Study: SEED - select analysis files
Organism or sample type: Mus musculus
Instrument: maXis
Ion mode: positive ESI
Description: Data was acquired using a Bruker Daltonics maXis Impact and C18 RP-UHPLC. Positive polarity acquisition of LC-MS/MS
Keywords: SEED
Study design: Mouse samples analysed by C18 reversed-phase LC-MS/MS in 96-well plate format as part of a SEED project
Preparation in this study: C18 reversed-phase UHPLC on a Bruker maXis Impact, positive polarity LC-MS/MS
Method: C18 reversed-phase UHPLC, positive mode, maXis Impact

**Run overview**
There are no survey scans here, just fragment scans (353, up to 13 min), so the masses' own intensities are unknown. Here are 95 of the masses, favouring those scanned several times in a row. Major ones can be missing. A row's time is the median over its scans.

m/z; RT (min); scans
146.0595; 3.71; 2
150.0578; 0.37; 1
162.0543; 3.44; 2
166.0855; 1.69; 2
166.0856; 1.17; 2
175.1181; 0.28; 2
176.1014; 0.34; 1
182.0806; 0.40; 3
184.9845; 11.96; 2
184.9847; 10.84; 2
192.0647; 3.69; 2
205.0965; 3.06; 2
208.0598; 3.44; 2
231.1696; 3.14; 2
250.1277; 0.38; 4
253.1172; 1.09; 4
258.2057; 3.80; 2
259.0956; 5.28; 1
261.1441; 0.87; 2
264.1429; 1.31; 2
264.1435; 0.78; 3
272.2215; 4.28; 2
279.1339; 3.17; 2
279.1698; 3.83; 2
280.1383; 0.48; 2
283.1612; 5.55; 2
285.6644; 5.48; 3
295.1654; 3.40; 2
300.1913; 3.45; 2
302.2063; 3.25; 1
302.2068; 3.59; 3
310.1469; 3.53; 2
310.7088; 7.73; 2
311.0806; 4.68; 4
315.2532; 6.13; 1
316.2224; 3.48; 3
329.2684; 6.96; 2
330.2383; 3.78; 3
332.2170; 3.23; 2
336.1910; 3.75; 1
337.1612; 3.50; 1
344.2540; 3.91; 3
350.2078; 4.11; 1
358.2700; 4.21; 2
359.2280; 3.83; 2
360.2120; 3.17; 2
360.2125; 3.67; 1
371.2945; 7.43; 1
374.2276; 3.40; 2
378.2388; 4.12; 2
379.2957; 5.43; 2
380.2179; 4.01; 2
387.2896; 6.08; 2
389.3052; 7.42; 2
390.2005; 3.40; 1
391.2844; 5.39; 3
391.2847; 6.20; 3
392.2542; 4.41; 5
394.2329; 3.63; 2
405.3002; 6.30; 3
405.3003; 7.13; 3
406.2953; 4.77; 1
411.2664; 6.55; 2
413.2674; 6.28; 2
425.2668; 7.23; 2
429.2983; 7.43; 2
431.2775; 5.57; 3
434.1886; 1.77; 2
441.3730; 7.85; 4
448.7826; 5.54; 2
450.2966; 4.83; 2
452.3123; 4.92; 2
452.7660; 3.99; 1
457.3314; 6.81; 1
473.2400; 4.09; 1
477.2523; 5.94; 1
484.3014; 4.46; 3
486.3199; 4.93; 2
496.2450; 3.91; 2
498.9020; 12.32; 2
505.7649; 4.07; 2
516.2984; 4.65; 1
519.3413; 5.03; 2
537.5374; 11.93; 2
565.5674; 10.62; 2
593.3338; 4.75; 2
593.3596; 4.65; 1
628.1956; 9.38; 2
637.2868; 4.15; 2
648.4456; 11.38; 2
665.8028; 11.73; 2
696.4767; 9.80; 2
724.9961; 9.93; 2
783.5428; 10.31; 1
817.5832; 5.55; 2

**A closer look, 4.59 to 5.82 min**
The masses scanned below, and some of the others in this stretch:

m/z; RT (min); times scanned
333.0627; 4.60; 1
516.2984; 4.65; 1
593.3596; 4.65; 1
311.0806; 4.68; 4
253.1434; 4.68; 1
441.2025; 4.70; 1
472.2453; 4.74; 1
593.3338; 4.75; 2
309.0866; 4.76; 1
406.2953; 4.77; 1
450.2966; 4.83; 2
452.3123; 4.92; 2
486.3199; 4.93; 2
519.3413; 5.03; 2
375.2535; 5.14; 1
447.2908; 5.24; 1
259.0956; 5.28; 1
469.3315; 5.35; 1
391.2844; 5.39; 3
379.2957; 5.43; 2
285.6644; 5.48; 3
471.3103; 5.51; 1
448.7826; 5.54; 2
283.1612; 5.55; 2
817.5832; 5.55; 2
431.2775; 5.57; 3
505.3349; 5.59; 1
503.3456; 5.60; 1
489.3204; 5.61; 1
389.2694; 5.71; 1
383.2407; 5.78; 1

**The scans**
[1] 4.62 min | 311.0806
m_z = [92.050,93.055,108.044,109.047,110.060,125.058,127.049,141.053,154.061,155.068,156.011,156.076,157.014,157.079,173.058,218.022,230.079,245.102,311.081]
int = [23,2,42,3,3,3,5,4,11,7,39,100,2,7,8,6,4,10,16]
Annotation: [M+H]+ of C12H14N4O4S, probably Sulfadimethoxine, COc1cc(NS(=O)(=O)c2ccc(N)cc2)nc(OC)n1. Likely class: Benzene and substituted derivatives.
Structure candidates for C12H14N4O4S [M+H]+, most likely first:
  Sulfadimethoxine, COc1cc(NS(=O)(=O)c2ccc(N)cc2)nc(OC)n1 (79%)
  sulphamoprine, COc1cc(OC)nc(NS(=O)(=O)c2ccc(N)cc2)n1 (9%)
  Sulfadoxine, COc1ncnc(NS(=O)(=O)c2ccc(N)cc2)c1OC (5%)
  not listed (7%)
Fragment ions:
  92.050: C6H6N+
  108.044: C6H6NO+
  127.049: C5H7N2O2+ (C7H8N2O2S lost)
  154.061: C6H8N3O2+ (C6H7NO2S lost)
  156.011: C6H6NO2S+ (C6H9N3O2 lost)
  156.076: C6H10N3O2+ (C6H5NO2S lost)
  218.022: C6H8N3O4S+ (C6H7N lost)
  245.102: C12H13N4O2+ (H2O2S lost)
  311.081: C12H15N4O4S+ (precursor)

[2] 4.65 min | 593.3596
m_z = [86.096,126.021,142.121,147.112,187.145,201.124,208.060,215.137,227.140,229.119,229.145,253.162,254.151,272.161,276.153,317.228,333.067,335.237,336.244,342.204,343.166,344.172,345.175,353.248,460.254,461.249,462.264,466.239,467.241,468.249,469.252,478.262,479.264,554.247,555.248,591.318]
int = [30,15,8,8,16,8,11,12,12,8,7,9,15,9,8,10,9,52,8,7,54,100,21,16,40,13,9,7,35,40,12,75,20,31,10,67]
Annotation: Fragments with one fitting formula: 147.112 C6H15N2O2+, 86.096 C5H12N+.

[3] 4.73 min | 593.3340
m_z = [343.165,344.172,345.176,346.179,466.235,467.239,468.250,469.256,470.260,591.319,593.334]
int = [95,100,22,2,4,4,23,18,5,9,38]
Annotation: Ion C33H45N4O6+, likely [M+H]+ of C33H44N4O6; structure open. Likely class: Tetrapyrroles and derivatives.
Structure candidates for C33H44N4O6 [M+H]+, most likely first:
  CCC1=C(C)C(=O)NC1CC1=NC(=Cc2[nH]c(CC3NC(=O)C(CC)C3C)c(C)c2CCC(=O)O)C(CCC(=O)O)=C1C (in silico) (12%)
  CCC=C(C)C(Cc1[nH]c(C=C2N=C(CC3NC(=O)C(C)=C3CC)C(C)=C2CCC(=O)O)c(CCC(=O)O)c1C)NC=O (4%)
  not listed (84%)
Fragment ions:
  469.256: C28H37O6+ (C5H8N4 lost)
  593.334: C33H45N4O6+ (precursor)

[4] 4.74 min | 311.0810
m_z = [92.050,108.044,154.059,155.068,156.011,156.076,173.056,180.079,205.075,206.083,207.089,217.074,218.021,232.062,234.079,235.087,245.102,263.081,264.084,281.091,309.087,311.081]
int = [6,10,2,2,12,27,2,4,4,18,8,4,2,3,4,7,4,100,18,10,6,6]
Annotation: Ion formula C12H15N4O4S+; adduct and structure open.

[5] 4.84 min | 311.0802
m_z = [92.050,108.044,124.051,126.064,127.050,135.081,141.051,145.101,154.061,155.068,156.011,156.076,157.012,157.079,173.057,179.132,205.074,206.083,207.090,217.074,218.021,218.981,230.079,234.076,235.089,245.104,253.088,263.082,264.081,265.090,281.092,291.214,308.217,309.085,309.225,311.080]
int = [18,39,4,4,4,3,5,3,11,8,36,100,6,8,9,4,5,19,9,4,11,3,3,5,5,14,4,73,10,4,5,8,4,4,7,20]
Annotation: [M+H]+ of C12H14N4O4S, probably Sulfadimethoxine, COc1cc(NS(=O)(=O)c2ccc(N)cc2)nc(OC)n1. Likely class: Benzene and substituted derivatives.
Structure candidates for C12H14N4O4S [M+H]+, most likely first:
  Sulfadimethoxine, COc1cc(NS(=O)(=O)c2ccc(N)cc2)nc(OC)n1 (72%)
  sulphamoprine, COc1cc(OC)nc(NS(=O)(=O)c2ccc(N)cc2)n1 (11%)
  Sulfadoxine, COc1ncnc(NS(=O)(=O)c2ccc(N)cc2)c1OC (9%)
  not listed (8%)
Fragment ions:
  92.050: C6H6N+
  108.044: C6H6NO+
  154.061: C6H8N3O2+ (C6H7NO2S lost)
  156.011: C6H6NO2S+ (C6H9N3O2 lost)
  156.076: C6H10N3O2+ (C6H5NO2S lost)
  173.057: C6H9N2O4+ (C6H6N2S lost)
  218.021: C6H8N3O4S+ (C6H7N lost)
  245.104: C12H13N4O2+ (H2O2S lost)
  311.080: C12H15N4O4S+ (precursor)

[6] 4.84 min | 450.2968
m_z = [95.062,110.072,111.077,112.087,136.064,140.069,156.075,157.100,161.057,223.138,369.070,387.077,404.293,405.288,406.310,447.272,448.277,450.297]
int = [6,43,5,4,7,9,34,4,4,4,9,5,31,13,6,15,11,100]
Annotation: Ion formula C24H40N3O5+; adduct and structure open. A better scan would help confirm this.
Fragment ions:
  110.072: C5H8N3+
  112.087: C5H10N3+
  140.069: C7H10NO2+
  156.075: C6H10N3O2+
  157.100: C12H13+
  404.293: C23H38N3O3+ (CH2O2 lost)
  450.297: C24H40N3O5+ (precursor)

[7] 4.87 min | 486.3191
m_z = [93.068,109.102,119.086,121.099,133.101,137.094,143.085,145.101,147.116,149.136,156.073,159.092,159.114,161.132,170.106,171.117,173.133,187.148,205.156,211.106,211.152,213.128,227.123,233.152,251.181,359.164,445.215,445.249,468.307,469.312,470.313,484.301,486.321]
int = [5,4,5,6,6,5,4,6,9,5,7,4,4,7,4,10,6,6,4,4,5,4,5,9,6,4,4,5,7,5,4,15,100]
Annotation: Tentative composition C29H44NO5+.
Fragment ions:
  93.068: C7H9+
  109.102: C8H13+
  119.086: C9H11+
  133.101: C10H13+
  143.085: C11H11+
  145.101: C11H13+
  147.116: C11H15+
  161.132: C12H17+
  171.117: C13H15+
  173.133: C13H17+
  187.148: C14H19+
  205.156: C14H21O+
  213.128: C15H17O+
  233.152: C15H21O2+
  468.307: C29H42NO4+ (H2O lost)
  486.321: C29H44NO5+ (precursor)

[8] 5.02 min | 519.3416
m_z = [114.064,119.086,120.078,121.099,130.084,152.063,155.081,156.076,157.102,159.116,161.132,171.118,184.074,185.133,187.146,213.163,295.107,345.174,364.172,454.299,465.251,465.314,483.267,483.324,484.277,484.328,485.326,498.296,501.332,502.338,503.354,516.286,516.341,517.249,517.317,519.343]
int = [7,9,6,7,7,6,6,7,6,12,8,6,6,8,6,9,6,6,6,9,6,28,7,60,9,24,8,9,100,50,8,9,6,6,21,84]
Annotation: Losses from the precursor: H2O to 501.332. Formula candidates: C29H47N2O6+, score 0.90. Under C29H47N2O6+: fragment formulas: 501.332 C29H45N2O5+, 483.324 C29H43N2O4+, 465.314 C29H41N2O3+, 364.172 C19H26NO6+, 213.163 C16H21+, 187.146 C14H19+, 185.133 C14H17+, 171.118 C13H15+, 161.132 C12H17+, 159.116 C12H15+, 157.102 C12H13+, 155.081 C7H11N2O2+, 121.099 C9H13+, 119.086 C9H11+.

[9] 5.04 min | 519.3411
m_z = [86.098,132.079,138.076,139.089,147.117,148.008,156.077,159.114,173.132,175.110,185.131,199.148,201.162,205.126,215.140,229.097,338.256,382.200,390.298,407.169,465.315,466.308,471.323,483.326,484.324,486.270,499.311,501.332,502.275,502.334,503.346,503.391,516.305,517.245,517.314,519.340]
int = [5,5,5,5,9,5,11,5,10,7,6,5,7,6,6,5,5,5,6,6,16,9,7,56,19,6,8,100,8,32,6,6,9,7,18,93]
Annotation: Tentative composition C29H47N2O6+.
Fragment ions:
  132.079: C9H10N+
  138.076: C4H12NO4+
  147.117: C11H15+
  173.132: C13H17+
  175.110: C12H15O+
  185.131: C14H17+
  199.148: C15H19+
  201.162: C15H21+
  215.140: C10H19N2O3+
  229.097: C13H13N2O2+
  390.298: C24H40NO3+ (C5H7NO3 lost)
  471.323: C28H43N2O4+ (CH4O2 lost)
  501.332: C29H45N2O5+ (H2O lost)
  519.340: C29H47N2O6+ (precursor)

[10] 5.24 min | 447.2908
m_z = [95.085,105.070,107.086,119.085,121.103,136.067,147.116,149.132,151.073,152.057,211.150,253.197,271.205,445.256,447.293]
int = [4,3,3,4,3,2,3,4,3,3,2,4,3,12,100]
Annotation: Fragments with one fitting formula: 149.132 C11H17+, 119.085 C9H11+, 107.086 C8H11+, 105.070 C8H9+.

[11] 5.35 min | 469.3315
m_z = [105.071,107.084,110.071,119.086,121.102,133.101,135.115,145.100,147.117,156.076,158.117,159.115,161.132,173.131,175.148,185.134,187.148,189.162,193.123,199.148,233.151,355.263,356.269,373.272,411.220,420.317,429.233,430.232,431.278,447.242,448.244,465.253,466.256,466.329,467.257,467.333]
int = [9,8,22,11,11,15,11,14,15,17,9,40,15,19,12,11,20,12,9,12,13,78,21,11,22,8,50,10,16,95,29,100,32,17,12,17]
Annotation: Fragments with one fitting formula: 161.132 C12H17+, 147.117 C11H15+, 133.101 C10H13+, 121.102 C9H13+, 119.086 C9H11+.

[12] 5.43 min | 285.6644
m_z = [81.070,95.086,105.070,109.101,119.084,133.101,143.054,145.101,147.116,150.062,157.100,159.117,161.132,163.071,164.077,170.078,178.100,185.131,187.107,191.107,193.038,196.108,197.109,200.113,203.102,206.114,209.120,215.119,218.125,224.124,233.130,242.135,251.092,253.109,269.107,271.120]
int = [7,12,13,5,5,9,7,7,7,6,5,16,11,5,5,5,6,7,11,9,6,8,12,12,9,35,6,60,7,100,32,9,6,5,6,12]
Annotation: Fragments with one fitting formula: 81.070 C6H9+.

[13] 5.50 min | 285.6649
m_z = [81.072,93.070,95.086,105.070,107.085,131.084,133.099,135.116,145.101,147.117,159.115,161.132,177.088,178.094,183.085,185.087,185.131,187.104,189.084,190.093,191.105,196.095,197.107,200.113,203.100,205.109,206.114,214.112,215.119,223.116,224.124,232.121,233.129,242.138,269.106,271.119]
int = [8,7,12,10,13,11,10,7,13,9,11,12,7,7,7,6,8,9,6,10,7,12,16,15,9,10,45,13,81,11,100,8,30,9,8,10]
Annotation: Unassigned.

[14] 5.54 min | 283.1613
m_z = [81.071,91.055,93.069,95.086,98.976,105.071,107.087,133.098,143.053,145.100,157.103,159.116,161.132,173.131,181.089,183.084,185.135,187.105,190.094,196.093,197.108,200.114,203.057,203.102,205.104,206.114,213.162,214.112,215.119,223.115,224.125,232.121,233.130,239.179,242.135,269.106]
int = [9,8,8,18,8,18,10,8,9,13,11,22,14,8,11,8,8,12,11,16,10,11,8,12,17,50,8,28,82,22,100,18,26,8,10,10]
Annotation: Fragments with one fitting formula: 95.086 C7H11+, 81.071 C6H9+.

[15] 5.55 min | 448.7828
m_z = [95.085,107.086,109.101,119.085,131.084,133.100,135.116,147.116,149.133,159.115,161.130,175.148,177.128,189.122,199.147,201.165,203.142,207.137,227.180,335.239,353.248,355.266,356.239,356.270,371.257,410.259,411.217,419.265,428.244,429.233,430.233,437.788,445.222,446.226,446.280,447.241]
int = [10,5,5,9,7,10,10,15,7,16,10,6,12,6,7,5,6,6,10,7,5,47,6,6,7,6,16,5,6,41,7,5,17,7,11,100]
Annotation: Fragments with one fitting formula: 149.133 C11H17+, 109.101 C8H13+, 107.086 C8H11+, 95.085 C7H11+.

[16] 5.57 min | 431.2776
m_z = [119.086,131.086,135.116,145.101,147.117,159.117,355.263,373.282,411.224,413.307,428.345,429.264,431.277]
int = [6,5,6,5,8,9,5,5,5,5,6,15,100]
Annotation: Tentative composition C24H40NaO5+.
Fragment ions:
  119.086: C9H11+
  131.086: C10H11+
  135.116: C10H15+
  145.101: C11H13+
  147.117: C11H15+
  159.117: C12H15+
  431.277: C24H40NaO5+ (precursor)

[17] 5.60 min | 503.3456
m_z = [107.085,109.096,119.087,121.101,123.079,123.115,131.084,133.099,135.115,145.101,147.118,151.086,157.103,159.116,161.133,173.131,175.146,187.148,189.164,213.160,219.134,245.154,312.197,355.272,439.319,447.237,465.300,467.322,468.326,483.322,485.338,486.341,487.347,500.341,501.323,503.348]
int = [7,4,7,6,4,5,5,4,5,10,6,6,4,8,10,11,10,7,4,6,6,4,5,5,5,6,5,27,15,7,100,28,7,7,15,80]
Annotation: Losses from the precursor: H2O to 485.338, 2 H2O to 467.322. Fragments with one fitting formula: 161.133 C12H17+, 145.101 C11H13+, 121.101 C9H13+, 107.085 C8H11+.

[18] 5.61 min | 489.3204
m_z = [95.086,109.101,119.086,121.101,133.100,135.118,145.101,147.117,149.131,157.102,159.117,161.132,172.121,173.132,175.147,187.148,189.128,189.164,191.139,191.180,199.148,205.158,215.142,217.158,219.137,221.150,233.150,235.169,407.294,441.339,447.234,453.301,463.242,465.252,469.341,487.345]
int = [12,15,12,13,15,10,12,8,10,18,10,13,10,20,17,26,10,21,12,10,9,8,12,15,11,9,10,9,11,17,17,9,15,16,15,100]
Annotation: Tentative composition C29H45O6+.
Structure candidates for C29H44O6 [M+H]+, most likely first:
  CC(=O)OC1CC(=O)OC(C)(C)C2CCC3(C)C(CCC4C(C5(C)CCC(=O)O5)CCC43C)C12C (23%)
  not listed (77%)
Fragment ions:
  95.086: C7H11+
  109.101: C8H13+
  119.086: C9H11+
  121.101: C9H13+
  133.100: C10H13+
  145.101: C11H13+
  147.117: C11H15+
  149.131: C11H17+
  157.102: C12H13+
  159.117: C12H15+
  161.132: C12H17+
  173.132: C13H17+
  175.147: C13H19+
  187.148: C14H19+
  189.128: C13H17O+
  189.164: C14H21+
  191.180: C14H23+
  199.148: C15H19+
  205.158: C14H21O+
  215.142: C15H19O+
  217.158: C15H21O+
  219.137: C14H19O2+
  235.169: C15H23O2+
  407.294: C28H39O2+
  453.301: C29H41O4+ (2 H2O lost)

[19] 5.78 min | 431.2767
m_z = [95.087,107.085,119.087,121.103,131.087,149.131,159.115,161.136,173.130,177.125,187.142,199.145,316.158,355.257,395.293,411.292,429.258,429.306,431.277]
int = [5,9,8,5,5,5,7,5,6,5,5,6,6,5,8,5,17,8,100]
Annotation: Tentative composition C24H40NaO5+.

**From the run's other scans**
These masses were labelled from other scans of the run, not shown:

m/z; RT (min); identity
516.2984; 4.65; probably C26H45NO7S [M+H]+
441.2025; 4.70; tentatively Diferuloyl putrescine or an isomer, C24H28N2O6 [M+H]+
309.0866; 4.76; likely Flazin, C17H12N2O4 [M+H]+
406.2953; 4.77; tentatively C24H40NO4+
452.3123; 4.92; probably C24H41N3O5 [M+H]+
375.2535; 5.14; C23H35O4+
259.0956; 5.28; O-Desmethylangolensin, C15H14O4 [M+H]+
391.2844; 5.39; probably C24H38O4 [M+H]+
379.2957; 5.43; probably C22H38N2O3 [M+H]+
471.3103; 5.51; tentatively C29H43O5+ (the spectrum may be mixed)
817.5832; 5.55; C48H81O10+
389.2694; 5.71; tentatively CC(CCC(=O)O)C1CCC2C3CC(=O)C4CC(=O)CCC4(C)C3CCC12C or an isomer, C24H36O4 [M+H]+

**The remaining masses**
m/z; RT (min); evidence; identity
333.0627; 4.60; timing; probably [M+Na]+ of the molecule that gives 311.0806 (likely Sulfadimethoxine), often an added standard
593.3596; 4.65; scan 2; unassigned
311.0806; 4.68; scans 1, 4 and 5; likely Sulfadimethoxine, C12H14N4O4S [M+H]+, often an added standard
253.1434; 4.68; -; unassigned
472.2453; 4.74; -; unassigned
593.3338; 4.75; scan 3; probably C33H44N4O6 [M+H]+
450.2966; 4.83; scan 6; probably C24H40N3O5+
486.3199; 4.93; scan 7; tentatively C29H44NO5+
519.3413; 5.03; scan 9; tentatively C29H47N2O6+
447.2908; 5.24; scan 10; unassigned
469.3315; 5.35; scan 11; unassigned
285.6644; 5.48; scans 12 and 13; unassigned
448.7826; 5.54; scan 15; unassigned
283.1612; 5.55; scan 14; unassigned
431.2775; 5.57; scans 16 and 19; tentatively C24H40NaO5+
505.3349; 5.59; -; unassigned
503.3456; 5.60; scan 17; unassigned
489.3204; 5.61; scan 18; tentatively C29H45O6+
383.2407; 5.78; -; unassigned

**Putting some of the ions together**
- At 4.68 min, 2 masses probably come from one molecule, likely Sulfadimethoxine (C12H14N4O4S), often an added standard: 311.0806 [M+H]+ and 333.0627 [M+Na]+.